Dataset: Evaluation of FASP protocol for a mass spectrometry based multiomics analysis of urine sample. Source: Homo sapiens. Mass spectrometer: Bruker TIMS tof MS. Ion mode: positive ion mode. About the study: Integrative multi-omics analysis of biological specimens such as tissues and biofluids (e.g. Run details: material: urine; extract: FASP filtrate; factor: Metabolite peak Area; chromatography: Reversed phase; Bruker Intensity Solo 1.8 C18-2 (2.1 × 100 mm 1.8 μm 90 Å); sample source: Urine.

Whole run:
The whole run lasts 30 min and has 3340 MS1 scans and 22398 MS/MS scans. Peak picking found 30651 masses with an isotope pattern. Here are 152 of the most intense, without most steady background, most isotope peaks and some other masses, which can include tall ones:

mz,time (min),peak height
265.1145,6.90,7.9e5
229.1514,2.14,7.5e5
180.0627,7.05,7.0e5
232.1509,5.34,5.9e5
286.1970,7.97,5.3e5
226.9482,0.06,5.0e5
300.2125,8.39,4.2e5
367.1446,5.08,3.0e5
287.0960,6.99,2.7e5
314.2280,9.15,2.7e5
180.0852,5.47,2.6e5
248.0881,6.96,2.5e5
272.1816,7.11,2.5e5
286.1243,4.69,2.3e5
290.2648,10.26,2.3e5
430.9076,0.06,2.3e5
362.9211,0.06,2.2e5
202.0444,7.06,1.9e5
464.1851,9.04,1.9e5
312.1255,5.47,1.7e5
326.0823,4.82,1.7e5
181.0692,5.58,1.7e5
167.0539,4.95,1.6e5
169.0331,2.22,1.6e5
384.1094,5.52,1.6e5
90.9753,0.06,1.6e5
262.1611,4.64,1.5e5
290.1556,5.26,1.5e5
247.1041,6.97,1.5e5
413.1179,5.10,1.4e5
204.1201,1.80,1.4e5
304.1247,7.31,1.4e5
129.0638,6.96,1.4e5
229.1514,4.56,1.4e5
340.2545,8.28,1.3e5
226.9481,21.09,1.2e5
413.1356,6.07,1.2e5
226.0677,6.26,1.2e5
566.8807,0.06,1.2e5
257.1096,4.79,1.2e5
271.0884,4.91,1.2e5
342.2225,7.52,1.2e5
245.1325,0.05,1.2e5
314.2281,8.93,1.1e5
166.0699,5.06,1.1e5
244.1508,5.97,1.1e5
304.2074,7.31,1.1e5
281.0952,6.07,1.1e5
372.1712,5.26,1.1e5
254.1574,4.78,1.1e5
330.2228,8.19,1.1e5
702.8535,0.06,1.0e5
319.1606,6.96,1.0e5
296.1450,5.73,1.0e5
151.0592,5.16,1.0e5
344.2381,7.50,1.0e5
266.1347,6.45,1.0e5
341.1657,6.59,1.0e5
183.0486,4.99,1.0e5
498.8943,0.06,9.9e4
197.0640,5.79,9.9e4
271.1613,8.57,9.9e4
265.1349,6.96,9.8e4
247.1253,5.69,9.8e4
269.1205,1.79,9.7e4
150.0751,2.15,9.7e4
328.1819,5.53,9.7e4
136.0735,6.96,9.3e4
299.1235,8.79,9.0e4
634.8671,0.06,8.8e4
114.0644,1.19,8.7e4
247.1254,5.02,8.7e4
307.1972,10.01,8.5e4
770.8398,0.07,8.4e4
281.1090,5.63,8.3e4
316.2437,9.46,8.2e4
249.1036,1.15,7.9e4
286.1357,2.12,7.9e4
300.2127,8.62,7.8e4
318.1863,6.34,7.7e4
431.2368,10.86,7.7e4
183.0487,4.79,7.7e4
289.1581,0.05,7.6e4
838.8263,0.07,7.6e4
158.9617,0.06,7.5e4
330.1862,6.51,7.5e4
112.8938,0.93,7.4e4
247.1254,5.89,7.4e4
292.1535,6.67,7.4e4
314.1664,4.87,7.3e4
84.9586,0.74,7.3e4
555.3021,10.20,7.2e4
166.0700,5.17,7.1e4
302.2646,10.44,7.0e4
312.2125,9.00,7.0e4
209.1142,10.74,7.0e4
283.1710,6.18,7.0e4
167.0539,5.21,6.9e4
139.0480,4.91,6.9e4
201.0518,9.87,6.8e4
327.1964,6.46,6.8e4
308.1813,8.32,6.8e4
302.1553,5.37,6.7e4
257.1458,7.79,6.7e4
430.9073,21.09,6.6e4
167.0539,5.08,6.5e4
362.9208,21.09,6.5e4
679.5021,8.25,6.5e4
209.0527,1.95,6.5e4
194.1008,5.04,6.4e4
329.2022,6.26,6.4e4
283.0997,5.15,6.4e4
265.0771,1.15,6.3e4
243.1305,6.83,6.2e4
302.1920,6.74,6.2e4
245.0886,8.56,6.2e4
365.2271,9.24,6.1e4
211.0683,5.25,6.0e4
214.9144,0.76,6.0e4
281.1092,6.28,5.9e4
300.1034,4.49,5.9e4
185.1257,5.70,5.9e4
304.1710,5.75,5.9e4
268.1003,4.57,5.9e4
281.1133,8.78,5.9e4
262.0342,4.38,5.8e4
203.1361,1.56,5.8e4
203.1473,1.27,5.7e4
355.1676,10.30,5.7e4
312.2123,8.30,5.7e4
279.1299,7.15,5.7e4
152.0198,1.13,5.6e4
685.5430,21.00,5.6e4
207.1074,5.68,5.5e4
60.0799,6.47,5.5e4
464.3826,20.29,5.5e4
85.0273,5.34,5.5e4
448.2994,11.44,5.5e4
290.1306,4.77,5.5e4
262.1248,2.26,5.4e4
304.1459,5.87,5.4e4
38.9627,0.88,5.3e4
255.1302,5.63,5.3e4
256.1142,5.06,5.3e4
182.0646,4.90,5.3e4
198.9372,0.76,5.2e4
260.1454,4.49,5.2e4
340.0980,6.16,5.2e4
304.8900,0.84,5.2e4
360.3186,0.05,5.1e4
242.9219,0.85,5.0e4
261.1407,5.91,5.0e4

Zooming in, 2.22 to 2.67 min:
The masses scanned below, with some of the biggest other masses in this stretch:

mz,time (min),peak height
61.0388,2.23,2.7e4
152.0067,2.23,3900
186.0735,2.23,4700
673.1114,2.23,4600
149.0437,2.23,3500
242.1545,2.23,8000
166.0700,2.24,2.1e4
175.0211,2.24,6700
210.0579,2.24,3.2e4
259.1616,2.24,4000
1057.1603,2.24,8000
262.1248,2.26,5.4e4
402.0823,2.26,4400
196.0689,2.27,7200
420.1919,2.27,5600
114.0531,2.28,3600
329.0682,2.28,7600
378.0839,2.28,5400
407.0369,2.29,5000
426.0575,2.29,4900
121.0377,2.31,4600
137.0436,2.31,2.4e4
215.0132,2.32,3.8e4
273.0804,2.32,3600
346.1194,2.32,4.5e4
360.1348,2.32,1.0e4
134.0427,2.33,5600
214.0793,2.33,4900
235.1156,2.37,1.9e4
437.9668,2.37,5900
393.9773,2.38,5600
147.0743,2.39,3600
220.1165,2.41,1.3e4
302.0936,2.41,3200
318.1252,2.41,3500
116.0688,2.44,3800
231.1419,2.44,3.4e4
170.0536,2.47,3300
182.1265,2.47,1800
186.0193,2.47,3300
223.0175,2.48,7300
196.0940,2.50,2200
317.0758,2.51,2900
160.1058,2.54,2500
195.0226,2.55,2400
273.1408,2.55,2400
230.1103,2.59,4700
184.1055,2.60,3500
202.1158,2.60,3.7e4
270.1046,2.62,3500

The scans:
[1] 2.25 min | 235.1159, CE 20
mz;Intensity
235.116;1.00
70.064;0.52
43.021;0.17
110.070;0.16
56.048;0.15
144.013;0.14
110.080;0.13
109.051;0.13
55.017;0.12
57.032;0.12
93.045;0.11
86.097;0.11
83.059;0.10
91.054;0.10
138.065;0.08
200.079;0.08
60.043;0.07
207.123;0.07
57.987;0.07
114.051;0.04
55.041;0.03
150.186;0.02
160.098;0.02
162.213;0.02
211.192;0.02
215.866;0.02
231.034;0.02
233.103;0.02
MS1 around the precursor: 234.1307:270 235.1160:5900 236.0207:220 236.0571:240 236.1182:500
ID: [M+H]+ of C11H14N4O2; best candidate, uncertain: Cyclo(his-pro), O=C1C(Cc2cnc[nH]2)N=C(O)C2CCCN12. Likely class: Carboxylic acids and derivatives. This scan alone may not settle the call.
Candidates for C11H14N4O2 [M+H]+, with the chance of each:
- Cyclo(his-pro), O=C1C(Cc2cnc[nH]2)N=C(O)C2CCCN12 (58%)
- something else (42%)
Peak assignments:
- 55.017: C3H3O+ loss of C8H12N4O
- 56.048: C3H6N+ loss of C8H9N3O2
- 70.064: C4H8N+ loss of C7H7N3O2
- 83.059: C4H7N2+ loss of C7H8N2O2
- 86.097: C5H12N+ loss of C6H3N3O2
- 91.054: C7H7+ loss of C4H8N4O2
- 93.045: C5H5N2+ loss of C6H10N2O2
- 109.051: C4H5N4+ loss of C7H10O2
- 110.070: C5H8N3+ loss of C6H7NO2
- 138.065: C6H8N3O+ loss of C5H7NO
- 200.079: C11H10N3O+ loss of H2O + NH3
- 207.123: C10H15N4O+ loss of CO
- 235.116: precursor

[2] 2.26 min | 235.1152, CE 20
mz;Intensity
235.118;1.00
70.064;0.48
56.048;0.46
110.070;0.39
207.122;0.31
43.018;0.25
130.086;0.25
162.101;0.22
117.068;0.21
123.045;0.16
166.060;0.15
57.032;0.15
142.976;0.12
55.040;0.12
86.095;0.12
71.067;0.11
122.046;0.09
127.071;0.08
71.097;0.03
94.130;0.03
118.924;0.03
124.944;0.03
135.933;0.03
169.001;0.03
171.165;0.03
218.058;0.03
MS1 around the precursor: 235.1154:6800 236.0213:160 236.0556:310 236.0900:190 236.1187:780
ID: [M+H]+ of C11H14N4O2; best candidate, uncertain: Cyclo(his-pro), O=C1C(Cc2cnc[nH]2)N=C(O)C2CCCN12. This scan alone may not settle the call.
Candidates for C11H14N4O2 [M+H]+, with the chance of each:
- Cyclo(his-pro), O=C1C(Cc2cnc[nH]2)N=C(O)C2CCCN12 (58%)
- something else (42%)
Peak assignments:
- 43.018: C2H3O+ loss of C9H12N4O
- 56.048: C3H6N+ loss of C8H9N3O2
- 57.032: C3H5O+ loss of C8H10N4O
- 70.064: C4H8N+ loss of C7H7N3O2
- 86.095: C5H12N+ loss of C6H3N3O2
- 110.070: C5H8N3+ loss of C6H7NO2
- 117.068: C9H9+ loss of C2H6N4O2
- 123.045: C7H7O2+ loss of C4H8N4
- 130.086: C6H12NO2+ loss of C5H3N3
- 162.101: C9H12N3+ loss of C2H3NO2
- 166.060: C7H8N3O2+ loss of C4H7N
- 207.122: C10H15N4O+ loss of CO
- 235.118: precursor

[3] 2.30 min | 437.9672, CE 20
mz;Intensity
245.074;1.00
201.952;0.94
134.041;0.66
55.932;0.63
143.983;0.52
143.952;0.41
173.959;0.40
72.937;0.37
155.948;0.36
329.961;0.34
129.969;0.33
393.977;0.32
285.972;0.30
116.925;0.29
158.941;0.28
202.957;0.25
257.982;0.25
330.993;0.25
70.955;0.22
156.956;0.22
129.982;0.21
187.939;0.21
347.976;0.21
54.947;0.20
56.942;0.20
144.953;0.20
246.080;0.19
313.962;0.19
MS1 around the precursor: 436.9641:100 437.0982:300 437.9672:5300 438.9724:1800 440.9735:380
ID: Likely inorganic or metal-containing ion.

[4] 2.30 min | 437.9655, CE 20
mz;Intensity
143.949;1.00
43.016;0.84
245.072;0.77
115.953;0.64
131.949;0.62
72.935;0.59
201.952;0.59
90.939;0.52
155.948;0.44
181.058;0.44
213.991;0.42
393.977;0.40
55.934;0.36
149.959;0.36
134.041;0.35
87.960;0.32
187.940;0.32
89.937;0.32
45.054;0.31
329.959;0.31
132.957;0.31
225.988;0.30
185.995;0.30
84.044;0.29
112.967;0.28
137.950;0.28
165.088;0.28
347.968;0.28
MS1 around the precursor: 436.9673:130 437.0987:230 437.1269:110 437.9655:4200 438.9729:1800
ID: Likely inorganic or metal-containing ion.

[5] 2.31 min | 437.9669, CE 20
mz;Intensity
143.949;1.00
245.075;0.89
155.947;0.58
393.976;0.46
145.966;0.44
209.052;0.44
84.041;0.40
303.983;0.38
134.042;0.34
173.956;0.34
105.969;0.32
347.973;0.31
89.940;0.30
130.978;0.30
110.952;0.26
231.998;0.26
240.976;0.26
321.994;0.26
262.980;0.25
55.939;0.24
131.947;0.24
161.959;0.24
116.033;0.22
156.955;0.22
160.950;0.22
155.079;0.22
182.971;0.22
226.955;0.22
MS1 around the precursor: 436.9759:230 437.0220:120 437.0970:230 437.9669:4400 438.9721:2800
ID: Likely inorganic or metal-containing ion.

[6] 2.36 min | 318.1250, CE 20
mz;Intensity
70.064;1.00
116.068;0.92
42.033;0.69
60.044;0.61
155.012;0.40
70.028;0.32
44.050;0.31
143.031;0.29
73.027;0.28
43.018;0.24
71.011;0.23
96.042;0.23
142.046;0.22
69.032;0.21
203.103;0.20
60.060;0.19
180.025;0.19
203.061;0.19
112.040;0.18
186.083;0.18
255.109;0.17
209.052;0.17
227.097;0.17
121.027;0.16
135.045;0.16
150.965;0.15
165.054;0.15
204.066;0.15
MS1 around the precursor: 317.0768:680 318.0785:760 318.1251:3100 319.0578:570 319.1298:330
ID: Mass differences fit C5H8O4 to 186.083. Fragments with one fitting formula: 112.040 C5H6NO2+, 73.027 C3H5O2+, 71.011 C3H3O2+, 70.064 C4H8N+, 70.028 C3H4NO+, 60.044 C2H6NO+, 44.050 C2H6N+, 43.018 C2H3O+, 42.033 C2H4N+.

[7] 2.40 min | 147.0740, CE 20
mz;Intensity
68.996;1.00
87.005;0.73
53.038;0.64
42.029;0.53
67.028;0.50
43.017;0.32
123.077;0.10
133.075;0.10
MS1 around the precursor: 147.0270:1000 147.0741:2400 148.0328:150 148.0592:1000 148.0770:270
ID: Tentative composition C5H11N2O3+. This scan alone may not settle the call.
Peak assignments:
- 43.017: C2H3O+ loss of C3H8N2O2
- 53.038: C4H5+ loss of CH6N2O3
- 67.028: C3H3N2+
- 68.996: C3HO2+
- 87.005: C3H3O3+ loss of C2H8N2

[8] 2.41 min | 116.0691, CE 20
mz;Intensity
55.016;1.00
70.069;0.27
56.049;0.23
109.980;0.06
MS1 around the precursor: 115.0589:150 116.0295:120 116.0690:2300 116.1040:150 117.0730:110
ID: Tentative composition C5H10NO2+.
Peak assignments:
- 55.016: C3H3O+ loss of C2H7NO
- 56.049: C3H6N+ loss of C2H4O2

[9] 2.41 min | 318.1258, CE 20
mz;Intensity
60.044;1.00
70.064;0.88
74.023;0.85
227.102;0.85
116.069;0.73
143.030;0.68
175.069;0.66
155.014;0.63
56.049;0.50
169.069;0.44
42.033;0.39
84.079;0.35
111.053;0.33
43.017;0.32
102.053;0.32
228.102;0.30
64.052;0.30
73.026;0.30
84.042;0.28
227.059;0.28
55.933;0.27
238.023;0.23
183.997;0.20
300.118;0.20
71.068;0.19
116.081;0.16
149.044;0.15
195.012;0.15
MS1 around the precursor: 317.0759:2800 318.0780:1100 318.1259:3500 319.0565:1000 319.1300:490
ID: Mass differences fit H2O to 300.118. Fragments with one fitting formula: 116.069 C5H10NO2+, 102.053 C4H8NO2+, 84.079 C5H10N+, 74.023 C2H4NO2+, 70.064 C4H8N+, 60.044 C2H6NO+, 56.049 C3H6N+, 43.017 C2H3O+, 42.033 C2H4N+.

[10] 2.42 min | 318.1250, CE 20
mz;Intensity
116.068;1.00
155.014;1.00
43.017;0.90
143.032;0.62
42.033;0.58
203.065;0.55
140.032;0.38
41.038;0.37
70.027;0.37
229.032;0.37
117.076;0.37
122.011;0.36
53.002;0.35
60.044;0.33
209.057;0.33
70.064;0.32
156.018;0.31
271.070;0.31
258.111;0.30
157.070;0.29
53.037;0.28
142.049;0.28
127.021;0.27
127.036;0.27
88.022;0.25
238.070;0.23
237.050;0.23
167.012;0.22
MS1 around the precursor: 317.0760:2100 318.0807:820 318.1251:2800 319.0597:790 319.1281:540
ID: Fragments with one fitting formula: 70.064 C4H8N+, 70.027 C3H4NO+, 60.044 C2H6NO+, 43.017 C2H3O+, 42.033 C2H4N+, 41.038 C3H5+.

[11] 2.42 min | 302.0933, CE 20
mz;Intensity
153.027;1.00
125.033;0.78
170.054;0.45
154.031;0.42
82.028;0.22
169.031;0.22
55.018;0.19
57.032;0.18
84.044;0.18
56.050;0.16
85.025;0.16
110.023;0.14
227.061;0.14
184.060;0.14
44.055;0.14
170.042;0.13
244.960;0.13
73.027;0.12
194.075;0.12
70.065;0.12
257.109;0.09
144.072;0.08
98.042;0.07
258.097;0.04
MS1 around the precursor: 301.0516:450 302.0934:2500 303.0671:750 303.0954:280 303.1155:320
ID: Ion C11H16N3O7+, likely [M+H]+ of C11H15N3O7; structure open. This scan alone may not settle the call.
Candidates for C11H15N3O7 [M+H]+, with the chance of each:
- 5-Carbamoylmethyl uridine, NC(=O)Cc1cn(C2OC(CO)C(O)C2O)c(=O)[nH]c1=O (24%)
- O=CNCc1cn(C2OC(CO)C(O)C2O)c(=O)[nH]c1=O (14%)
- something else (62%)
Peak assignments:
- 55.018: C3H3O+
- 56.050: C3H6N+
- 70.065: C4H8N+
- 73.027: C3H5O2+
- 82.028: C4H4NO+
- 84.044: C4H6NO+
- 110.023: C5H4NO2+ loss of C6H12N2O5
- 125.033: C5H5N2O2+ loss of C6H11NO5
- 170.054: C6H8N3O3+ loss of C5H8O4
- 184.060: C8H10NO4+ loss of C3H6N2O3
- 194.075: C5H12N3O5+ loss of C6H4O2

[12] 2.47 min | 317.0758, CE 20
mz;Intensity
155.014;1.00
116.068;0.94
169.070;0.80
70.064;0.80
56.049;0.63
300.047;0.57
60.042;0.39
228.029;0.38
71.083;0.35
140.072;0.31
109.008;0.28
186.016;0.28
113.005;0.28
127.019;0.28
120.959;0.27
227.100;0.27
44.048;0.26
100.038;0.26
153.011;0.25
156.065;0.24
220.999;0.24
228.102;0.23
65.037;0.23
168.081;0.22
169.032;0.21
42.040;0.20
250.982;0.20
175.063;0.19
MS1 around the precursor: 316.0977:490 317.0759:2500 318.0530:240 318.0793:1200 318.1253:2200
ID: Fragments with one fitting formula: 116.068 C5H10NO2+, 71.083 C5H11+, 70.064 C4H8N+, 60.042 C2H6NO+, 56.049 C3H6N+, 44.048 C2H6N+.

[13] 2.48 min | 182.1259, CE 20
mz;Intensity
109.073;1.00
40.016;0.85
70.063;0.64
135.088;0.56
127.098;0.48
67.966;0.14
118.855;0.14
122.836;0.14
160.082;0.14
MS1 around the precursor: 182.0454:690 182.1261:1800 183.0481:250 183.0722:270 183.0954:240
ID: Fragments with one fitting formula: 70.063 C4H8N+, 40.016 C2H2N+.

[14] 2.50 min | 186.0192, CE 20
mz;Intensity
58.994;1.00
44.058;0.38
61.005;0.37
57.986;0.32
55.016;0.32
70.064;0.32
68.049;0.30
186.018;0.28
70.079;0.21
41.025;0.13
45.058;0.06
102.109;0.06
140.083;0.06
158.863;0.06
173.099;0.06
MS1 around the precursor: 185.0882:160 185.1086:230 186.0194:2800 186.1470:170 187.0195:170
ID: Tentative composition C7H8NO3S+. Possibly formed in the source.
Peak assignments:
- 58.994: C2H3S+ loss of C5H5NO3
- 68.049: C4H6N+ loss of C3H2O3S
- 70.064: C4H8N+ loss of C3O3S

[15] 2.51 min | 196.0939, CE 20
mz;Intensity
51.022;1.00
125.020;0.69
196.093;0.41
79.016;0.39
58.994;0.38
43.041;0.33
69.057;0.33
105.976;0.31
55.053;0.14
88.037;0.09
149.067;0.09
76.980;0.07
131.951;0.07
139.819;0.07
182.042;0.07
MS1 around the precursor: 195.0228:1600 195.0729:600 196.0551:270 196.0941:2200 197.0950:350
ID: Tentative composition C10H14NO3+. This scan alone may not settle the call.
Peak assignments:
- 51.022: C4H3+ loss of C6H11NO3
- 55.053: C4H7+ loss of C6H7NO3
- 79.016: C5H3O+ loss of C5H11NO2
- 88.037: C3H6NO2+ loss of C7H8O

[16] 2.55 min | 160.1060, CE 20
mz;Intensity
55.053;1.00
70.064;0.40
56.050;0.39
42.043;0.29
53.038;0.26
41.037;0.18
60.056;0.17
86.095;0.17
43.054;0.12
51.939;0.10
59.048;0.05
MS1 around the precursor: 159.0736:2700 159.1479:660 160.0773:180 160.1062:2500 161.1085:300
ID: Ion C6H14N3O2+, likely [M+H]+ of C6H13N3O2; structure open. This scan alone may not settle the call.
Candidates for C6H13N3O2 [M+H]+, with the chance of each:
- delta-guanidinovaleric acid, N=C(N)NCCCCC(=O)O (26%)
- something else (74%)
Peak assignments:
- 41.037: C3H5+ loss of C3H9N3O2
- 43.054: C3H7+ loss of C3H7N3O2
- 53.038: C4H5+ loss of C2H9N3O2
- 55.053: C4H7+ loss of C2H7N3O2
- 56.050: C3H6N+ loss of C3H8N2O2
- 59.048: C3H7O+ loss of C3H7N3O
- 70.064: C4H8N+ loss of C2H6N2O2
- 86.095: C5H12N+ loss of CH2N2O2

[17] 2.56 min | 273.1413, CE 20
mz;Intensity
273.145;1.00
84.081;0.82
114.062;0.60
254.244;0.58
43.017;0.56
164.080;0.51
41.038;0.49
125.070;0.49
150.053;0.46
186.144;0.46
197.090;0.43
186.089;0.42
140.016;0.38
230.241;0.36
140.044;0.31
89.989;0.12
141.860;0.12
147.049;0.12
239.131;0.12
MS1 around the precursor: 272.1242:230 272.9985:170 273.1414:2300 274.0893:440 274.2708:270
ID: Fragments with one fitting formula: 84.081 C5H10N+, 43.017 C2H3O+, 41.038 C3H5+.

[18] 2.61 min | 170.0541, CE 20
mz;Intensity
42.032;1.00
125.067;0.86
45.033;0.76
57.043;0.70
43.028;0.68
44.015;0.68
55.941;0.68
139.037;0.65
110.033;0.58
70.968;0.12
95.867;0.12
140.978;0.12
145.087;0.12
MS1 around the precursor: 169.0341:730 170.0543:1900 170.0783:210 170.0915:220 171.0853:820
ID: Mass differences fit C2H4O2 to 110.033. Fragments with one fitting formula: 110.033 C4H4N3O+, 57.043 C2H5N2+, 45.033 C2H5O+, 42.032 C2H4N+.

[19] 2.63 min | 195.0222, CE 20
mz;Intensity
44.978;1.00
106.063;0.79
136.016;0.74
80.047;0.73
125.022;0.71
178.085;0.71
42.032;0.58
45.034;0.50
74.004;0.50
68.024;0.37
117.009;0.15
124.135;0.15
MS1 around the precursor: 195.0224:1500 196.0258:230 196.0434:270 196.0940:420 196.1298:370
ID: Fragments with one fitting formula: 42.032 C2H4N+.

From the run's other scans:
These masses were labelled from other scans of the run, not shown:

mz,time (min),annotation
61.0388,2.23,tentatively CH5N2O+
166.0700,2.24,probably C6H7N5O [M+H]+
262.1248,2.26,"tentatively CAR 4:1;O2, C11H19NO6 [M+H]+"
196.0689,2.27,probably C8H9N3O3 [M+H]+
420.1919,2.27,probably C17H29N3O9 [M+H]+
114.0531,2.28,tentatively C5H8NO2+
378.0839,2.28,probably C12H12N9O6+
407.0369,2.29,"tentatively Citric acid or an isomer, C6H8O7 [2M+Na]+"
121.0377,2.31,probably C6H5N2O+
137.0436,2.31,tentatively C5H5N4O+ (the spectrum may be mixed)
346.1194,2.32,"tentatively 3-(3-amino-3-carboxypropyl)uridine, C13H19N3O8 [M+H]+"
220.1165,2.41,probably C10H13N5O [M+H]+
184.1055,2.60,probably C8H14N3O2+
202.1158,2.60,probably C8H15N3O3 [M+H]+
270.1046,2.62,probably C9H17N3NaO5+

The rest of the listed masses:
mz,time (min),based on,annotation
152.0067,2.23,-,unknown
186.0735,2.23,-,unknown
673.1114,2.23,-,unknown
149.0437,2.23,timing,probably [M+H-NH3]+ of the molecule that gives 166.0700 (C6H7N5O)
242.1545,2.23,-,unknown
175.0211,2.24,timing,probably [M+H-H2O]+ of the molecule that gives 407.0369 (tentatively Citric acid or an isomer)
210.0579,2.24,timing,probably [M+NH4]+ of the molecule that gives 407.0369 (tentatively Citric acid or an isomer)
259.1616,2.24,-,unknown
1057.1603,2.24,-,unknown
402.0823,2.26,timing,probably [2M+NH4]+ of the molecule that gives 407.0369 (tentatively Citric acid or an isomer)
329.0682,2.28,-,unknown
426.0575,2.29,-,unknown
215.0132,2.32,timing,probably [M+Na]+ of the molecule that gives 407.0369 (tentatively Citric acid or an isomer)
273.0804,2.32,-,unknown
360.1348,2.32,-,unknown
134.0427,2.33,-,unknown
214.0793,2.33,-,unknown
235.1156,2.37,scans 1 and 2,"tentatively Cyclo(his-pro), C11H14N4O2 [M+H]+"
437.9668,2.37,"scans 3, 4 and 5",probably an inorganic or metal-containing ion
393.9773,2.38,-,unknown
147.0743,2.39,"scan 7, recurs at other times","tentatively C5H11N2O3+ (perhaps background, or a peak's tail)"
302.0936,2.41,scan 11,probably C11H15N3O7 [M+H]+
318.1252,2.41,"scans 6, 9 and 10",unknown
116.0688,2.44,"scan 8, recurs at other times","tentatively C5H10NO2+ (perhaps background, or a peak's tail)"
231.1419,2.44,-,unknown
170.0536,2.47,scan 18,unknown
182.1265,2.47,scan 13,unknown
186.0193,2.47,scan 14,tentatively C7H8NO3S+
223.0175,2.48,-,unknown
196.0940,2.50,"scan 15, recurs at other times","tentatively C10H14NO3+ (perhaps background, or a peak's tail)"
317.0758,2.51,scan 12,unknown
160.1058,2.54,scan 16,probably C6H13N3O2 [M+H]+
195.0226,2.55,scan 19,unknown
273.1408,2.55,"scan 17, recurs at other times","unknown (perhaps background, or a peak's tail)"
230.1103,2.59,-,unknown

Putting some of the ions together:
- At 2.24 min, 2 masses probably come from one molecule, C6H7N5O: 166.0700 [M+H]+ and 149.0437 [M+H-NH3]+.
- At 2.29 min, 5 masses probably come from one molecule, tentatively Citric acid or an isomer (C6H8O7): 407.0369 [2M+Na]+, 215.0132 [M+Na]+, 210.0579 [M+NH4]+, 175.0211 [M+H-H2O]+ and 402.0823 [2M+NH4]+.